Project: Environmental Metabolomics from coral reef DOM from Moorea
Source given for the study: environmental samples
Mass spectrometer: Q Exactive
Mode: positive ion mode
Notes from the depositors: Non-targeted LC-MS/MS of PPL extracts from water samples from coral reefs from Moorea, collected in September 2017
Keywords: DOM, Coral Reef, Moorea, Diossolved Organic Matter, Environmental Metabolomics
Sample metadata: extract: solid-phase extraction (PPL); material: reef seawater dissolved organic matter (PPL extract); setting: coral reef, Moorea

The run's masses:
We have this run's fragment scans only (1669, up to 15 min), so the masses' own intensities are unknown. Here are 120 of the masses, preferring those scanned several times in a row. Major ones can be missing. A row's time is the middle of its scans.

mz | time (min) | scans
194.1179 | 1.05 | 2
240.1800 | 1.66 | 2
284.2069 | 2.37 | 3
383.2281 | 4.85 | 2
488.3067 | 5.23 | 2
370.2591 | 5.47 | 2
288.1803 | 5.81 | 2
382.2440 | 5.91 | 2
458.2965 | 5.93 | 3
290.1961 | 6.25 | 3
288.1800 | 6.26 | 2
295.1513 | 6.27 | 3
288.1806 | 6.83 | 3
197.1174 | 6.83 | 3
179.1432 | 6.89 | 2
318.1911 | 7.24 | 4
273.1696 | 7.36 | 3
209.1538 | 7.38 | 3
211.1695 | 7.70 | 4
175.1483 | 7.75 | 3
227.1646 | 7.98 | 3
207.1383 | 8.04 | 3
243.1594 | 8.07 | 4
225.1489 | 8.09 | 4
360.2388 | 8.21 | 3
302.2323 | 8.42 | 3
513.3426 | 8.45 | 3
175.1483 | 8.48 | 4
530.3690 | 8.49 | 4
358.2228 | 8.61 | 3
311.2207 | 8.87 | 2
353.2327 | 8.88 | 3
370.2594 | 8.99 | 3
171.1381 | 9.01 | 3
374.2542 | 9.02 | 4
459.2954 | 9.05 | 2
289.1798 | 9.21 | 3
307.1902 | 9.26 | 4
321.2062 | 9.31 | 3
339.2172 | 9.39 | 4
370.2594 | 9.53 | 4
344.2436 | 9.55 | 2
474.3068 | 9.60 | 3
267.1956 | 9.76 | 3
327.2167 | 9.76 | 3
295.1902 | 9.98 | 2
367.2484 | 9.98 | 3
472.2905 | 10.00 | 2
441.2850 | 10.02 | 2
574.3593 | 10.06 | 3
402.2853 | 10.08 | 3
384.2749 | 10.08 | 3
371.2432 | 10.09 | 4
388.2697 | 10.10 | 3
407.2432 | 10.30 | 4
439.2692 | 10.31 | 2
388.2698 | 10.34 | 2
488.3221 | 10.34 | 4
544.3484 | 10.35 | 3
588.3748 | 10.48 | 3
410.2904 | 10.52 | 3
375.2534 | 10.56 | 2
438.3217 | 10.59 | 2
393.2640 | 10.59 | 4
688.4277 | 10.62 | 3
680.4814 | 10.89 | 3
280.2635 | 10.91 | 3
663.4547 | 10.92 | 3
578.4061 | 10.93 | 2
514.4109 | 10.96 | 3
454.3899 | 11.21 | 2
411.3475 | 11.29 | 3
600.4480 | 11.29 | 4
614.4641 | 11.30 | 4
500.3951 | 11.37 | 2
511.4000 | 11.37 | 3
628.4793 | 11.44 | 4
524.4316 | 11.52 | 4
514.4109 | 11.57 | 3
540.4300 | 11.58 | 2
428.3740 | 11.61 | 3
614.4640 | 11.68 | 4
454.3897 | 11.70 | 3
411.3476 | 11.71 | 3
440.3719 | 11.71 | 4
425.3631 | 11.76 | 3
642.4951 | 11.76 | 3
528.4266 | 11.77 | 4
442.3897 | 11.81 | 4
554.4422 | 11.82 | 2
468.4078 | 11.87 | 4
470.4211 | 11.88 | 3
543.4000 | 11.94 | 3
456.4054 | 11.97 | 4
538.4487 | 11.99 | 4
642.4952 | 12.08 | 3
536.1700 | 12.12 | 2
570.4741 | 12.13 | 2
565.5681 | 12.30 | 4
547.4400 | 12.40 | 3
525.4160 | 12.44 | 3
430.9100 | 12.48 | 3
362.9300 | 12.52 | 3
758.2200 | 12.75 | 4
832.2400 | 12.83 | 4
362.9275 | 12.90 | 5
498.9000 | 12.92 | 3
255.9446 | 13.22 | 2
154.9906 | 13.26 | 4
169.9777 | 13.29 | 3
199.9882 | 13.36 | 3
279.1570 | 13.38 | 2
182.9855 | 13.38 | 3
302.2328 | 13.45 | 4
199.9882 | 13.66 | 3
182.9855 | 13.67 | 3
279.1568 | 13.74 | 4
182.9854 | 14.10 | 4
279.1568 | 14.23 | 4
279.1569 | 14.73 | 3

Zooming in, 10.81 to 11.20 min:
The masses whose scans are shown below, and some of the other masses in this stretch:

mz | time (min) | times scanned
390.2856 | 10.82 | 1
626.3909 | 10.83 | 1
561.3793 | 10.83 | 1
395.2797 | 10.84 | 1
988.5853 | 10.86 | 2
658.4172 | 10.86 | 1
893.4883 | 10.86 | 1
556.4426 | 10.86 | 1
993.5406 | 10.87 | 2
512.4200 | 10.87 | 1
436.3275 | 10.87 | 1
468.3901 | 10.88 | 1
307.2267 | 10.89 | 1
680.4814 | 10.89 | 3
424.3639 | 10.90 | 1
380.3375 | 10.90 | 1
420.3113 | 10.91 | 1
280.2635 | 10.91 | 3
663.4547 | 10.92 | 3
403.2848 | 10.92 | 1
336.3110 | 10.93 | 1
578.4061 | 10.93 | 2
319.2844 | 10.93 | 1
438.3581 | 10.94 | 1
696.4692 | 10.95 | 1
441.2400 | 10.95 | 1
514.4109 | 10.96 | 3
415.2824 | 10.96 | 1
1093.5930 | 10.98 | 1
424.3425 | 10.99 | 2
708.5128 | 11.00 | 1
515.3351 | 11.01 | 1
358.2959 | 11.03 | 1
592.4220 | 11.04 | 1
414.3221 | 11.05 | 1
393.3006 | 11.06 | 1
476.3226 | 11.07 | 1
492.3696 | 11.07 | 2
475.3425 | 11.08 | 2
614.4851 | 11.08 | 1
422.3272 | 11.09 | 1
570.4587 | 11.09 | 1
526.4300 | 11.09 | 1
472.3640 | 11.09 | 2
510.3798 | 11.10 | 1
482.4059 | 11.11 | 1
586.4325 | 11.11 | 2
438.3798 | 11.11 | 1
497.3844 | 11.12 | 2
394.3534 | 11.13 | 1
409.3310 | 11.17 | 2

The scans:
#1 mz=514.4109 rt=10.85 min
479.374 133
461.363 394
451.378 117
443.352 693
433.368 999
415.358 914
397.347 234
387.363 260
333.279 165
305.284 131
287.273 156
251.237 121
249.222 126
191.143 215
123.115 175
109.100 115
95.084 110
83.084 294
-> Likely formula C29H52O6 ([M+NH4]+, ion C29H56NO6+). Class: Fatty Acyls.
Assigned peaks: 479.374 C29H51O5+ (H2O + NH3 lost) | 461.363 C29H49O4+ (2 H2O + NH3 lost) | 451.378 C28H51O4+ (CH5NO2 lost) | 443.352 C29H47O3+ | 433.368 C28H49O3+ | 415.358 C28H47O2+ | 397.347 C28H45O+ | 387.363 C27H47O+ | 305.284 C21H37O+ | 251.237 C17H31O+ | 249.222 C17H29O+ | 191.143 C13H19O+

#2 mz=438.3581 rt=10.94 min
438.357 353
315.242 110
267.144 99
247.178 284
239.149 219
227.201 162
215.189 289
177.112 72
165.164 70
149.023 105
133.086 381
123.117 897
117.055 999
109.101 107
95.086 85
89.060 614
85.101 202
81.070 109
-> Best ion formula, uncertain: C26H48NO4+.
Assigned peaks: 438.357 C26H48NO4+ (precursor) | 227.201 C14H27O2+ | 165.164 C12H21+ | 149.023 C8H5O3+ | 117.055 C5H9O3+ | 109.101 C8H13+ | 95.086 C7H11+ | 85.101 C6H13+ | 81.070 C6H9+

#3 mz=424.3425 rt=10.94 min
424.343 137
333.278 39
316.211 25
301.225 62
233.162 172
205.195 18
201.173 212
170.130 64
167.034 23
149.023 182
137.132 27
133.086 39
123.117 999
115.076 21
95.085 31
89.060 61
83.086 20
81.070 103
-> Best ion formula, uncertain: C25H46NO4+.
Assigned peaks: 424.343 C25H46NO4+ (precursor) | 149.023 C8H5O3+ | 81.070 C6H9+

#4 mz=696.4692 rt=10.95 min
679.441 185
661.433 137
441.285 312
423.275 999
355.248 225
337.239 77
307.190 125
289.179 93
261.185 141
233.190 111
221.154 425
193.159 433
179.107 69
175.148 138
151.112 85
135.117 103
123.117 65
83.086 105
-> Best ion formula, uncertain: C38H66NO10+.
Assigned peaks: 679.441 C38H63O10+ (NH3 lost) | 661.433 C38H61O9+ (H2O + NH3 lost) | 441.285 C24H41O7+ | 423.275 C24H39O6+ | 355.248 C20H35O5+ | 307.190 C18H27O4+ | 289.179 C18H25O3+ | 261.185 C17H25O2+ | 233.190 C16H25O+ | 221.154 C14H21O2+ | 193.159 C13H21O+ | 179.107 C11H15O2+ | 175.148 C13H19+ | 83.086 C6H11+

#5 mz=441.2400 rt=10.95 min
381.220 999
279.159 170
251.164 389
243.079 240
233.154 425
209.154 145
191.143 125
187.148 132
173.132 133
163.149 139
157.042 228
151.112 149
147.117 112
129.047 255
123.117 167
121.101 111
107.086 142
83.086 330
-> Precursor loses C2H4O2 to 381.220. Low-mass fragments fit 173.132 C13H17+, 163.149 C12H19+, 147.117 C11H15+, 107.086 C8H11+, 83.086 C6H11+. Formula candidates: C23H38O6P+, score 0.48. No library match.

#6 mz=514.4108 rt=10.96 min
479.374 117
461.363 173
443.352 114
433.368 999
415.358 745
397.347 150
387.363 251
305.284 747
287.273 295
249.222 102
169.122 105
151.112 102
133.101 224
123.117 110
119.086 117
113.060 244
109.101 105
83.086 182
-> Likely formula C29H52O6 ([M+NH4]+, ion C29H56NO6+). Class: Fatty Acyls.
Assigned peaks: 479.374 C29H51O5+ (H2O + NH3 lost) | 461.363 C29H49O4+ (2 H2O + NH3 lost) | 443.352 C29H47O3+ | 433.368 C28H49O3+ | 415.358 C28H47O2+ | 397.347 C28H45O+ | 387.363 C27H47O+ | 305.284 C21H37O+ | 249.222 C17H29O+ | 169.122 C10H17O2+ | 133.101 C10H13+ | 119.086 C9H11+ | 113.060 C6H9O2+ | 109.101 C8H13+ | 83.086 C6H11+

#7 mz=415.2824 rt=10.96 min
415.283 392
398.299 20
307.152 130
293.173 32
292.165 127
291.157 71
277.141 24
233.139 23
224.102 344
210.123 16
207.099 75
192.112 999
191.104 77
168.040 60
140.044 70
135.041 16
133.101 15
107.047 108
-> Formula candidates: C24H40NaO4+, score 0.32. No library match.

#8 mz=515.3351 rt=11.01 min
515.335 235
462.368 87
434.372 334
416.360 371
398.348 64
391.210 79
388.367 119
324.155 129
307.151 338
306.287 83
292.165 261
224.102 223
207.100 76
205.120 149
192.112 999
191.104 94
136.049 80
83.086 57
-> Best ion formula, uncertain: C29H48NaO6+. This ion alone may not settle the call.
Assigned peaks: 515.335 C29H48NaO6+ (precursor) | 391.210 C20H32NaO6+ | 307.151 C15H24NaO5+ | 207.100 C10H16NaO3+ | 205.120 C11H18NaO2+ | 191.104 C10H16NaO2+ | 83.086 C6H11+

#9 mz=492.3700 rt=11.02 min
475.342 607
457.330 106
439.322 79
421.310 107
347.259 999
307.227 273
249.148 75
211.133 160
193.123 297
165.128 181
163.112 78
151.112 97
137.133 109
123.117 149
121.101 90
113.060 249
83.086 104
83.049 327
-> Best ion formula, uncertain: C29H50NO5+.
Assigned peaks: 475.342 C29H47O5+ (NH3 lost) | 457.330 C29H45O4+ (H2O + NH3 lost) | 439.322 C29H43O3+ (2 H2O + NH3 lost) | 421.310 C29H41O2+ | 347.259 C22H35O3+ | 307.227 C19H31O3+ | 249.148 C15H21O3+ | 211.133 C12H19O3+ | 193.123 C12H17O2+ | 165.128 C11H17O+ | 163.112 C11H15O+ | 137.133 C10H17+ | 113.060 C6H9O2+ | 83.086 C6H11+ | 83.049 C5H7O+

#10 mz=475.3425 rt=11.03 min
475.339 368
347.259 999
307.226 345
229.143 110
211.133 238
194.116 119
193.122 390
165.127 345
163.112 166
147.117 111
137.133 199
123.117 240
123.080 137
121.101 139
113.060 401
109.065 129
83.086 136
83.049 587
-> Best ion formula, uncertain: C29H47O5+. This ion alone may not settle the call.
Assigned peaks: 475.339 C29H47O5+ (precursor) | 347.259 C22H35O3+ | 307.226 C19H31O3+ | 229.143 C12H21O4+ | 211.133 C12H19O3+ | 193.122 C12H17O2+ | 165.127 C11H17O+ | 163.112 C11H15O+ | 147.117 C11H15+ | 137.133 C10H17+ | 123.080 C8H11O+ | 113.060 C6H9O2+ | 109.065 C7H9O+ | 83.086 C6H11+ | 83.049 C5H7O+

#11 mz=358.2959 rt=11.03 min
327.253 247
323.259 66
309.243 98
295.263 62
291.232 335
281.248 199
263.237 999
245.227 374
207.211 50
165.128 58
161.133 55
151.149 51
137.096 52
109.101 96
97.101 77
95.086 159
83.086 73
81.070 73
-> The ion is C20H40NO4+.
Assigned peaks: 327.253 C19H35O4+ (CH5N lost) | 323.259 C20H35O3+ (H2O + NH3 lost) | 309.243 C19H33O3+ | 295.263 C19H35O2+ (CH5NO2 lost) | 291.232 C19H31O2+ | 281.248 C18H33O2+ (C2H7NO2 lost) | 263.237 C18H31O+ | 245.227 C18H29+ | 207.211 C15H27+ | 165.128 C11H17O+ | 161.133 C12H17+ | 151.149 C11H19+ | 137.096 C9H13O+ | 109.101 C8H13+ | 97.101 C7H13+ | 95.086 C7H11+ | 83.086 C6H11+ | 81.070 C6H9+

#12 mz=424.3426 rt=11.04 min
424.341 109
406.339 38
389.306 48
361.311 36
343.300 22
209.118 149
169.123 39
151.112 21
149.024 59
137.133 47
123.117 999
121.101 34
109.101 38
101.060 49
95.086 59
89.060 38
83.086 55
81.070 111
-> Best ion formula, uncertain: C25H46NO4+.
Assigned peaks: 424.341 C25H46NO4+ (precursor) | 389.306 C25H41O3+ (H2O + NH3 lost) | 209.118 C12H17O3+ | 149.024 C8H5O3+ | 137.133 C10H17+ | 101.060 C5H9O2+ | 95.086 C7H11+ | 83.086 C6H11+ | 81.070 C6H9+

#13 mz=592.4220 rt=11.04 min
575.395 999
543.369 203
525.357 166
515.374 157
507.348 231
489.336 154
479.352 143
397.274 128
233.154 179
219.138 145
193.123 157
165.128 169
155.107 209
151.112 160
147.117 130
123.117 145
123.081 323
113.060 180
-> Best ion formula, uncertain: C34H58NO7+.
Assigned peaks: 575.395 C34H55O7+ (NH3 lost) | 543.369 C33H51O6+ | 525.357 C33H49O5+ | 515.374 C32H51O5+ (C2H7NO2 lost) | 507.348 C33H47O4+ | 489.336 C33H45O3+ | 479.352 C32H47O3+ | 233.154 C15H21O2+ | 219.138 C14H19O2+ | 193.123 C12H17O2+ | 165.128 C11H17O+ | 155.107 C9H15O2+ | 147.117 C11H15+ | 123.081 C8H11O+ | 113.060 C6H9O2+

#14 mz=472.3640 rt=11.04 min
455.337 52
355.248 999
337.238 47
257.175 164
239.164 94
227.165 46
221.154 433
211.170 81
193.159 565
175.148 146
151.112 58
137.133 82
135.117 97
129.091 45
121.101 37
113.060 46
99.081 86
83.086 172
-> The ion is C26H50NO6+.
Assigned peaks: 455.337 C26H47O6+ (NH3 lost) | 355.248 C20H35O5+ | 257.175 C14H25O4+ | 239.164 C14H23O3+ | 227.165 C13H23O3+ | 221.154 C14H21O2+ | 211.170 C13H23O2+ | 193.159 C13H21O+ | 175.148 C13H19+ | 137.133 C10H17+ | 129.091 C7H13O2+ | 113.060 C6H9O2+ | 99.081 C6H11O+ | 83.086 C6H11+

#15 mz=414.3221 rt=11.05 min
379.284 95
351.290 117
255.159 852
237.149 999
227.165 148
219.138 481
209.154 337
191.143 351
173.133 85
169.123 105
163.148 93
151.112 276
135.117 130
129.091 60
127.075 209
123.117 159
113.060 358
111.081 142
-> Best ion formula, uncertain: C23H44NO5+.
Ranked candidates for C23H40O5 [M+NH4]+: COC(=O)CC(C)CCC1C(C)(O)CCC2C(C)(C)C(OC(C)=O)CCC12C (11%) | something else (89%)
Assigned peaks: 379.284 C23H39O4+ (H2O + NH3 lost) | 351.290 C22H39O3+ (CH5NO2 lost) | 255.159 C14H23O4+ | 227.165 C13H23O3+ | 219.138 C14H19O2+ | 209.154 C13H21O2+ | 191.143 C13H19O+ | 173.133 C13H17+ | 169.123 C10H17O2+ | 163.148 C12H19+ | 129.091 C7H13O2+ | 127.075 C7H11O2+ | 113.060 C6H9O2+ | 111.081 C7H11O+

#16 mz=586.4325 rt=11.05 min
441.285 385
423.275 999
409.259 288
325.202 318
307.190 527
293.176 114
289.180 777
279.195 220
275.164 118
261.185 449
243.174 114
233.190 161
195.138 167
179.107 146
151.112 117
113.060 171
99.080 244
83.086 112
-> Best ion formula, uncertain: C32H60NO8+. A better scan would help confirm this.
Assigned peaks: 441.285 C24H41O7+ | 325.202 C18H29O5+ | 307.190 C18H27O4+ | 293.176 C17H25O4+ | 289.180 C18H25O3+ | 279.195 C17H27O3+ | 275.164 C17H23O3+ | 261.185 C17H25O2+ | 243.174 C17H23O+ | 233.190 C16H25O+ | 195.138 C12H19O2+ | 179.107 C11H15O2+ | 113.060 C6H9O2+ | 99.080 C6H11O+ | 83.086 C6H11+

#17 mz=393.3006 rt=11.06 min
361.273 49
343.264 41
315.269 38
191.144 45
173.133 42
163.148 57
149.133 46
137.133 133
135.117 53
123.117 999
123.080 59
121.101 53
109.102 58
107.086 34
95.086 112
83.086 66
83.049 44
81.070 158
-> The ion is C24H41O4+.
Assigned peaks: 361.273 C23H37O3+ (CH4O lost) | 343.264 C23H35O2+ | 191.144 C13H19O+ | 173.133 C13H17+ | 163.148 C12H19+ | 149.133 C11H17+ | 137.133 C10H17+ | 123.080 C8H11O+ | 109.102 C8H13+ | 95.086 C7H11+ | 83.086 C6H11+ | 83.049 C5H7O+ | 81.070 C6H9+

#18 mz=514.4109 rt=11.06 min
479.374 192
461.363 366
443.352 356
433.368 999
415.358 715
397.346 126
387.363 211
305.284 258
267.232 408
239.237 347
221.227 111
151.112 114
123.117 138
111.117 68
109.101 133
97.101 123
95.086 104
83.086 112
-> The ion is C29H56NO6+. Class: Fatty Acyls.
Assigned peaks: 479.374 C29H51O5+ (H2O + NH3 lost) | 461.363 C29H49O4+ (2 H2O + NH3 lost) | 443.352 C29H47O3+ | 433.368 C28H49O3+ | 415.358 C28H47O2+ | 397.346 C28H45O+ | 387.363 C27H47O+ | 305.284 C21H37O+ | 267.232 C17H31O2+ | 239.237 C16H31O+ | 221.227 C16H29+ | 111.117 C8H15+ | 109.101 C8H13+ | 97.101 C7H13+ | 95.086 C7H11+ | 83.086 C6H11+

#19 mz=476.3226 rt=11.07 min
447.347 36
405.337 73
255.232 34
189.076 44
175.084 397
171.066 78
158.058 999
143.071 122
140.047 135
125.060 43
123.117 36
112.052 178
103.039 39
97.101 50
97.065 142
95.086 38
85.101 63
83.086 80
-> Best ion formula, uncertain: C24H46NO8+. A better scan would help confirm this.
Assigned peaks: 189.076 C8H13O5+ | 171.066 C8H11O4+ | 143.071 C7H11O3+ | 140.047 C7H8O3+• | 125.060 C7H9O2+ | 97.101 C7H13+ | 97.065 C6H9O+ | 85.101 C6H13+ | 83.086 C6H11+

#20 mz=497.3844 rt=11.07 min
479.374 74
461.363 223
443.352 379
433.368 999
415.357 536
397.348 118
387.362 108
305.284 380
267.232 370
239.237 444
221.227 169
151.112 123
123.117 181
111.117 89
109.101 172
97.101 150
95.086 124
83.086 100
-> Likely formula C29H52O6 ([M+H]+, ion C29H53O6+). Class: Fatty Acyls.
Assigned peaks: 479.374 C29H51O5+ (H2O lost) | 461.363 C29H49O4+ (2 H2O lost) | 443.352 C29H47O3+ (3 H2O lost) | 433.368 C28H49O3+ (CH2O2 + H2O lost) | 415.357 C28H47O2+ | 397.348 C28H45O+ | 387.362 C27H47O+ | 305.284 C21H37O+ | 267.232 C17H31O2+ | 239.237 C16H31O+ | 221.227 C16H29+ | 111.117 C8H15+ | 109.101 C8H13+ | 97.101 C7H13+ | 95.086 C7H11+ | 83.086 C6H11+

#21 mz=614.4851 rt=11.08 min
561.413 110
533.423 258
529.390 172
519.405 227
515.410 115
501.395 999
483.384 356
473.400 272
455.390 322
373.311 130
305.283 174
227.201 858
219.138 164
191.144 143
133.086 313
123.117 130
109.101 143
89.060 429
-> The ion is C31H68NO10+. A better scan would help confirm this.

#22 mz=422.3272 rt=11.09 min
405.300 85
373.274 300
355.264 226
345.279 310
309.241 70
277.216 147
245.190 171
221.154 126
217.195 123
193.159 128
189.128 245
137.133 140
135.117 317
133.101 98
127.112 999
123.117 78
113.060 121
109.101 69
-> Best ion formula, uncertain: C25H44NO4+.
Assigned peaks: 405.300 C25H41O4+ (NH3 lost) | 373.274 C24H37O3+ | 355.264 C24H35O2+ | 345.279 C23H37O2+ (C2H7NO2 lost) | 277.216 C18H29O2+ | 245.190 C17H25O+ | 221.154 C14H21O2+ | 217.195 C16H25+ | 193.159 C13H21O+ | 189.128 C13H17O+ | 137.133 C10H17+ | 133.101 C10H13+ | 127.112 C8H15O+ | 113.060 C6H9O2+ | 109.101 C8H13+

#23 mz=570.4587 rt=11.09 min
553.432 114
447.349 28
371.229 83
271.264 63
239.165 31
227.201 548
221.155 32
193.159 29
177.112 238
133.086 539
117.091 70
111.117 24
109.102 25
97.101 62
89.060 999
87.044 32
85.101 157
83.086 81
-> Likely formula C29H60O9 ([M+NH4]+, ion C29H64NO9+). Class: Organooxygen compounds.
Assigned peaks: 553.432 C29H61O9+ (NH3 lost) | 371.229 C16H35O9+ | 271.264 C17H35O2+ | 227.201 C14H27O2+ | 177.112 C8H17O4+ | 133.086 C6H13O3+ | 117.091 C6H13O2+ | 97.101 C7H13+ | 89.060 C4H9O2+ | 85.101 C6H13+ | 83.086 C6H11+

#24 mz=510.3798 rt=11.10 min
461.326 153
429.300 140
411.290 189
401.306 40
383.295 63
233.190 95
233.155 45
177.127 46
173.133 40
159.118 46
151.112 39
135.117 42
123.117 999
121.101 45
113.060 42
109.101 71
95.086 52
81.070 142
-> The ion is C29H52NO6+.
Assigned peaks: 461.326 C28H45O5+ | 429.300 C27H41O4+ | 411.290 C27H39O3+ | 383.295 C26H39O2+ | 233.190 C16H25O+ | 233.155 C15H21O2+ | 177.127 C12H17O+ | 173.133 C13H17+ | 159.118 C12H15+ | 113.060 C6H9O2+ | 109.101 C8H13+ | 95.086 C7H11+ | 81.070 C6H9+

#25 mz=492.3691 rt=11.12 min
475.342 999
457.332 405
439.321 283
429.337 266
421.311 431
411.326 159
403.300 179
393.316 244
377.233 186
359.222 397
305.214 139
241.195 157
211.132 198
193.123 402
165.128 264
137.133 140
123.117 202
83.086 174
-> Likely formula C29H46O5 ([M+NH4]+, ion C29H50NO5+).
Assigned peaks: 475.342 C29H47O5+ (NH3 lost) | 457.332 C29H45O4+ (H2O + NH3 lost) | 439.321 C29H43O3+ (2 H2O + NH3 lost) | 429.337 C28H45O3+ (CH5NO2 lost) | 421.311 C29H41O2+ | 411.326 C28H43O2+ | 403.300 C29H39O+ | 393.316 C28H41O+ | 377.233 C22H33O5+ | 241.195 C18H25+ | 211.132 C12H19O3+ | 193.123 C12H17O2+ | 165.128 C11H17O+ | 137.133 C10H17+ | 83.086 C6H11+

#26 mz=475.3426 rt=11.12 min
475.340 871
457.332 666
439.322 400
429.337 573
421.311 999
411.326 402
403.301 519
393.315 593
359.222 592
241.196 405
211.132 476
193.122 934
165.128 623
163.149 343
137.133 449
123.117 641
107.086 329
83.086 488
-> Elutes with scan 25, and the two masses fit one molecule, C29H46O5, as [M+NH4]+ there and [M+H]+ here. The ion is then C29H47O5+.
Assigned peaks: 475.340 C29H47O5+ (precursor) | 457.332 C29H45O4+ (H2O lost) | 439.322 C29H43O3+ (2 H2O lost) | 429.337 C28H45O3+ (CH2O2 lost) | 421.311 C29H41O2+ (3 H2O lost) | 411.326 C28H43O2+ (CH2O2 + H2O lost) | 403.301 C29H39O+ | 393.315 C28H41O+ | 359.222 C22H31O4+ | 241.196 C18H25+ | 211.132 C12H19O3+ | 193.122 C12H17O2+ | 165.128 C11H17O+ | 163.149 C12H19+ | 137.133 C10H17+ | 107.086 C8H11+ | 83.086 C6H11+

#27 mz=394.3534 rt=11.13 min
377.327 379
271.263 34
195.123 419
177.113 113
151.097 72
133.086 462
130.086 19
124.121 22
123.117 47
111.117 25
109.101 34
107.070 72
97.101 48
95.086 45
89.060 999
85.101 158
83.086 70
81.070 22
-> Likely formula C21H44O5 ([M+NH4]+, ion C21H48NO5+). Class: Organooxygen compounds.
Assigned peaks: 377.327 C21H45O5+ (NH3 lost) | 195.123 C8H19O5+ | 107.070 C4H11O3+ | 97.101 C7H13+ | 95.086 C7H11+ | 85.101 C6H13+ | 83.086 C6H11+

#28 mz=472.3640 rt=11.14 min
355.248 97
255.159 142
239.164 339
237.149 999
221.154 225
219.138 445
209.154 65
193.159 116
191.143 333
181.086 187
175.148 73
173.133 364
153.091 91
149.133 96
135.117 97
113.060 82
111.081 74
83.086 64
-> Best ion formula, uncertain: C26H50NO6+.
Assigned peaks: 355.248 C20H35O5+ | 255.159 C14H23O4+ | 239.164 C14H23O3+ | 237.149 C14H21O3+ | 221.154 C14H21O2+ | 219.138 C14H19O2+ | 209.154 C13H21O2+ | 193.159 C13H21O+ | 191.143 C13H19O+ | 181.086 C10H13O3+ | 175.148 C13H19+ | 173.133 C13H17+ | 153.091 C9H13O2+ | 149.133 C11H17+ | 113.060 C6H9O2+ | 111.081 C7H11O+ | 83.086 C6H11+

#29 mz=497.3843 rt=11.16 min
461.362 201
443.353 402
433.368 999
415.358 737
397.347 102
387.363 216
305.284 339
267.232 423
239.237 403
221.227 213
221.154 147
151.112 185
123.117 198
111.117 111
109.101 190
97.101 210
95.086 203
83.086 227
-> Likely formula C29H52O6 ([M+H]+, ion C29H53O6+). Class: Fatty Acyls.
Assigned peaks: 461.362 C29H49O4+ (2 H2O lost) | 443.353 C29H47O3+ (3 H2O lost) | 433.368 C28H49O3+ (CH2O2 + H2O lost) | 415.358 C28H47O2+ | 397.347 C28H45O+ | 387.363 C27H47O+ | 305.284 C21H37O+ | 267.232 C17H31O2+ | 239.237 C16H31O+ | 221.227 C16H29+ | 221.154 C14H21O2+ | 111.117 C8H15+ | 109.101 C8H13+ | 97.101 C7H13+ | 95.086 C7H11+ | 83.086 C6H11+

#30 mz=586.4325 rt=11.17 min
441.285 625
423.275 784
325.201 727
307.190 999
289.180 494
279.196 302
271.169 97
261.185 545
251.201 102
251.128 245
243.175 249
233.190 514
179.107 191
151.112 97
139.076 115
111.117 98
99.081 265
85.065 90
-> Best ion formula, uncertain: C32H60NO8+. A better scan would help confirm this.
Assigned peaks: 441.285 C24H41O7+ | 325.201 C18H29O5+ | 307.190 C18H27O4+ | 289.180 C18H25O3+ | 279.196 C17H27O3+ | 271.169 C18H23O2+ | 261.185 C17H25O2+ | 251.201 C16H27O2+ | 251.128 C14H19O4+ | 243.175 C17H23O+ | 233.190 C16H25O+ | 179.107 C11H15O2+ | 139.076 C8H11O2+ | 111.117 C8H15+ | 99.081 C6H11O+ | 85.065 C5H9O+

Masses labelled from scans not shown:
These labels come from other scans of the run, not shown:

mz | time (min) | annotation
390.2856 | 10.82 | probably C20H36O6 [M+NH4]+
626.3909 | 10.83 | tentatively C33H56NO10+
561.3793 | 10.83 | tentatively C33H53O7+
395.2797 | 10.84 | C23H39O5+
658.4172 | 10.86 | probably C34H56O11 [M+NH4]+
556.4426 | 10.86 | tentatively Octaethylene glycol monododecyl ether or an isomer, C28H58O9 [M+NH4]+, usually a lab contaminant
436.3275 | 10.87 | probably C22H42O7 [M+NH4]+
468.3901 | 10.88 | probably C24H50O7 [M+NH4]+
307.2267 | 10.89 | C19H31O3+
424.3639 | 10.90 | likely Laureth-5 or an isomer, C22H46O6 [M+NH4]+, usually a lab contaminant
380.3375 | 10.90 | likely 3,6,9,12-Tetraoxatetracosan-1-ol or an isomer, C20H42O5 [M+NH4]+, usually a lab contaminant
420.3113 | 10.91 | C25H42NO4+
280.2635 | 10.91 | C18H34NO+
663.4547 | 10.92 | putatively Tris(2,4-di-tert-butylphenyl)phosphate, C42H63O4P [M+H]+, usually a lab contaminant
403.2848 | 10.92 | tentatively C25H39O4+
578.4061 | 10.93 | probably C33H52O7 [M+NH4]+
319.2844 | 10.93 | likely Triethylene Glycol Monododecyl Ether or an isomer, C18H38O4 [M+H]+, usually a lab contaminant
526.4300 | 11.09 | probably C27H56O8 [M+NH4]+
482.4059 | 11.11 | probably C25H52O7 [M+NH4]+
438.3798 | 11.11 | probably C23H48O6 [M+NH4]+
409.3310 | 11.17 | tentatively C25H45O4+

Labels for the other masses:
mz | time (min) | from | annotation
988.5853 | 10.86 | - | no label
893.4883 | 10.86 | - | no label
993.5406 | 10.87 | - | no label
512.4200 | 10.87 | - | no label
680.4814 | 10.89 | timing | probably [M+NH4]+ of the molecule that gives 663.4547 (putatively Tris(2,4-di-tert-butylphenyl)phosphate), usually a lab contaminant
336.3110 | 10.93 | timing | probably [M+NH4]+ of the molecule that gives 319.2844 (likely Triethylene Glycol Monododecyl Ether or an isomer), usually a lab contaminant
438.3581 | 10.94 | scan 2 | tentatively C26H48NO4+
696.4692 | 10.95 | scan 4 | tentatively C38H66NO10+
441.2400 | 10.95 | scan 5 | no label
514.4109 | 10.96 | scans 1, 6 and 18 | probably C29H52O6 [M+NH4]+
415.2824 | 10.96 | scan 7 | no label
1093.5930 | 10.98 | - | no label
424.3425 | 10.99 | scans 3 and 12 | tentatively C25H46NO4+
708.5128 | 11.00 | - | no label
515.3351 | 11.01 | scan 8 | tentatively C29H48NaO6+
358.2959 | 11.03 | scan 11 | C20H40NO4+
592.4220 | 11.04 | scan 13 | tentatively C34H58NO7+
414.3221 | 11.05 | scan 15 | tentatively C23H44NO5+
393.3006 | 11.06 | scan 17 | C24H41O4+
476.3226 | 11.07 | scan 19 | tentatively C24H46NO8+
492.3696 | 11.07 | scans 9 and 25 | probably C29H46O5 [M+NH4]+
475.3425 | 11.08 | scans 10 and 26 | tentatively C29H47O5+
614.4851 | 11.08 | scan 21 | probably C31H68NO10+
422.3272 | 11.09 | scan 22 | tentatively C25H44NO4+
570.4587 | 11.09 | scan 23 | probably C29H60O9 [M+NH4]+
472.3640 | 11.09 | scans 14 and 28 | C26H50NO6+
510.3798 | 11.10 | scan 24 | C29H52NO6+
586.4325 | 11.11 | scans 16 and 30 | tentatively C32H60NO8+
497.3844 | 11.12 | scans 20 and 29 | probably C29H52O6 [M+H]+
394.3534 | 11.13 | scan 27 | probably C21H44O5 [M+NH4]+

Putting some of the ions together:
- At 10.92 min, 2 masses probably come from one molecule, putatively Tris(2,4-di-tert-butylphenyl)phosphate (C42H63O4P), usually a lab contaminant: 663.4547 [M+H]+ and 680.4814 [M+NH4]+.
- At 10.93 min, 2 masses probably come from one molecule, likely Triethylene Glycol Monododecyl Ether or an isomer (C18H38O4), usually a lab contaminant: 319.2844 [M+H]+ and 336.3110 [M+NH4]+.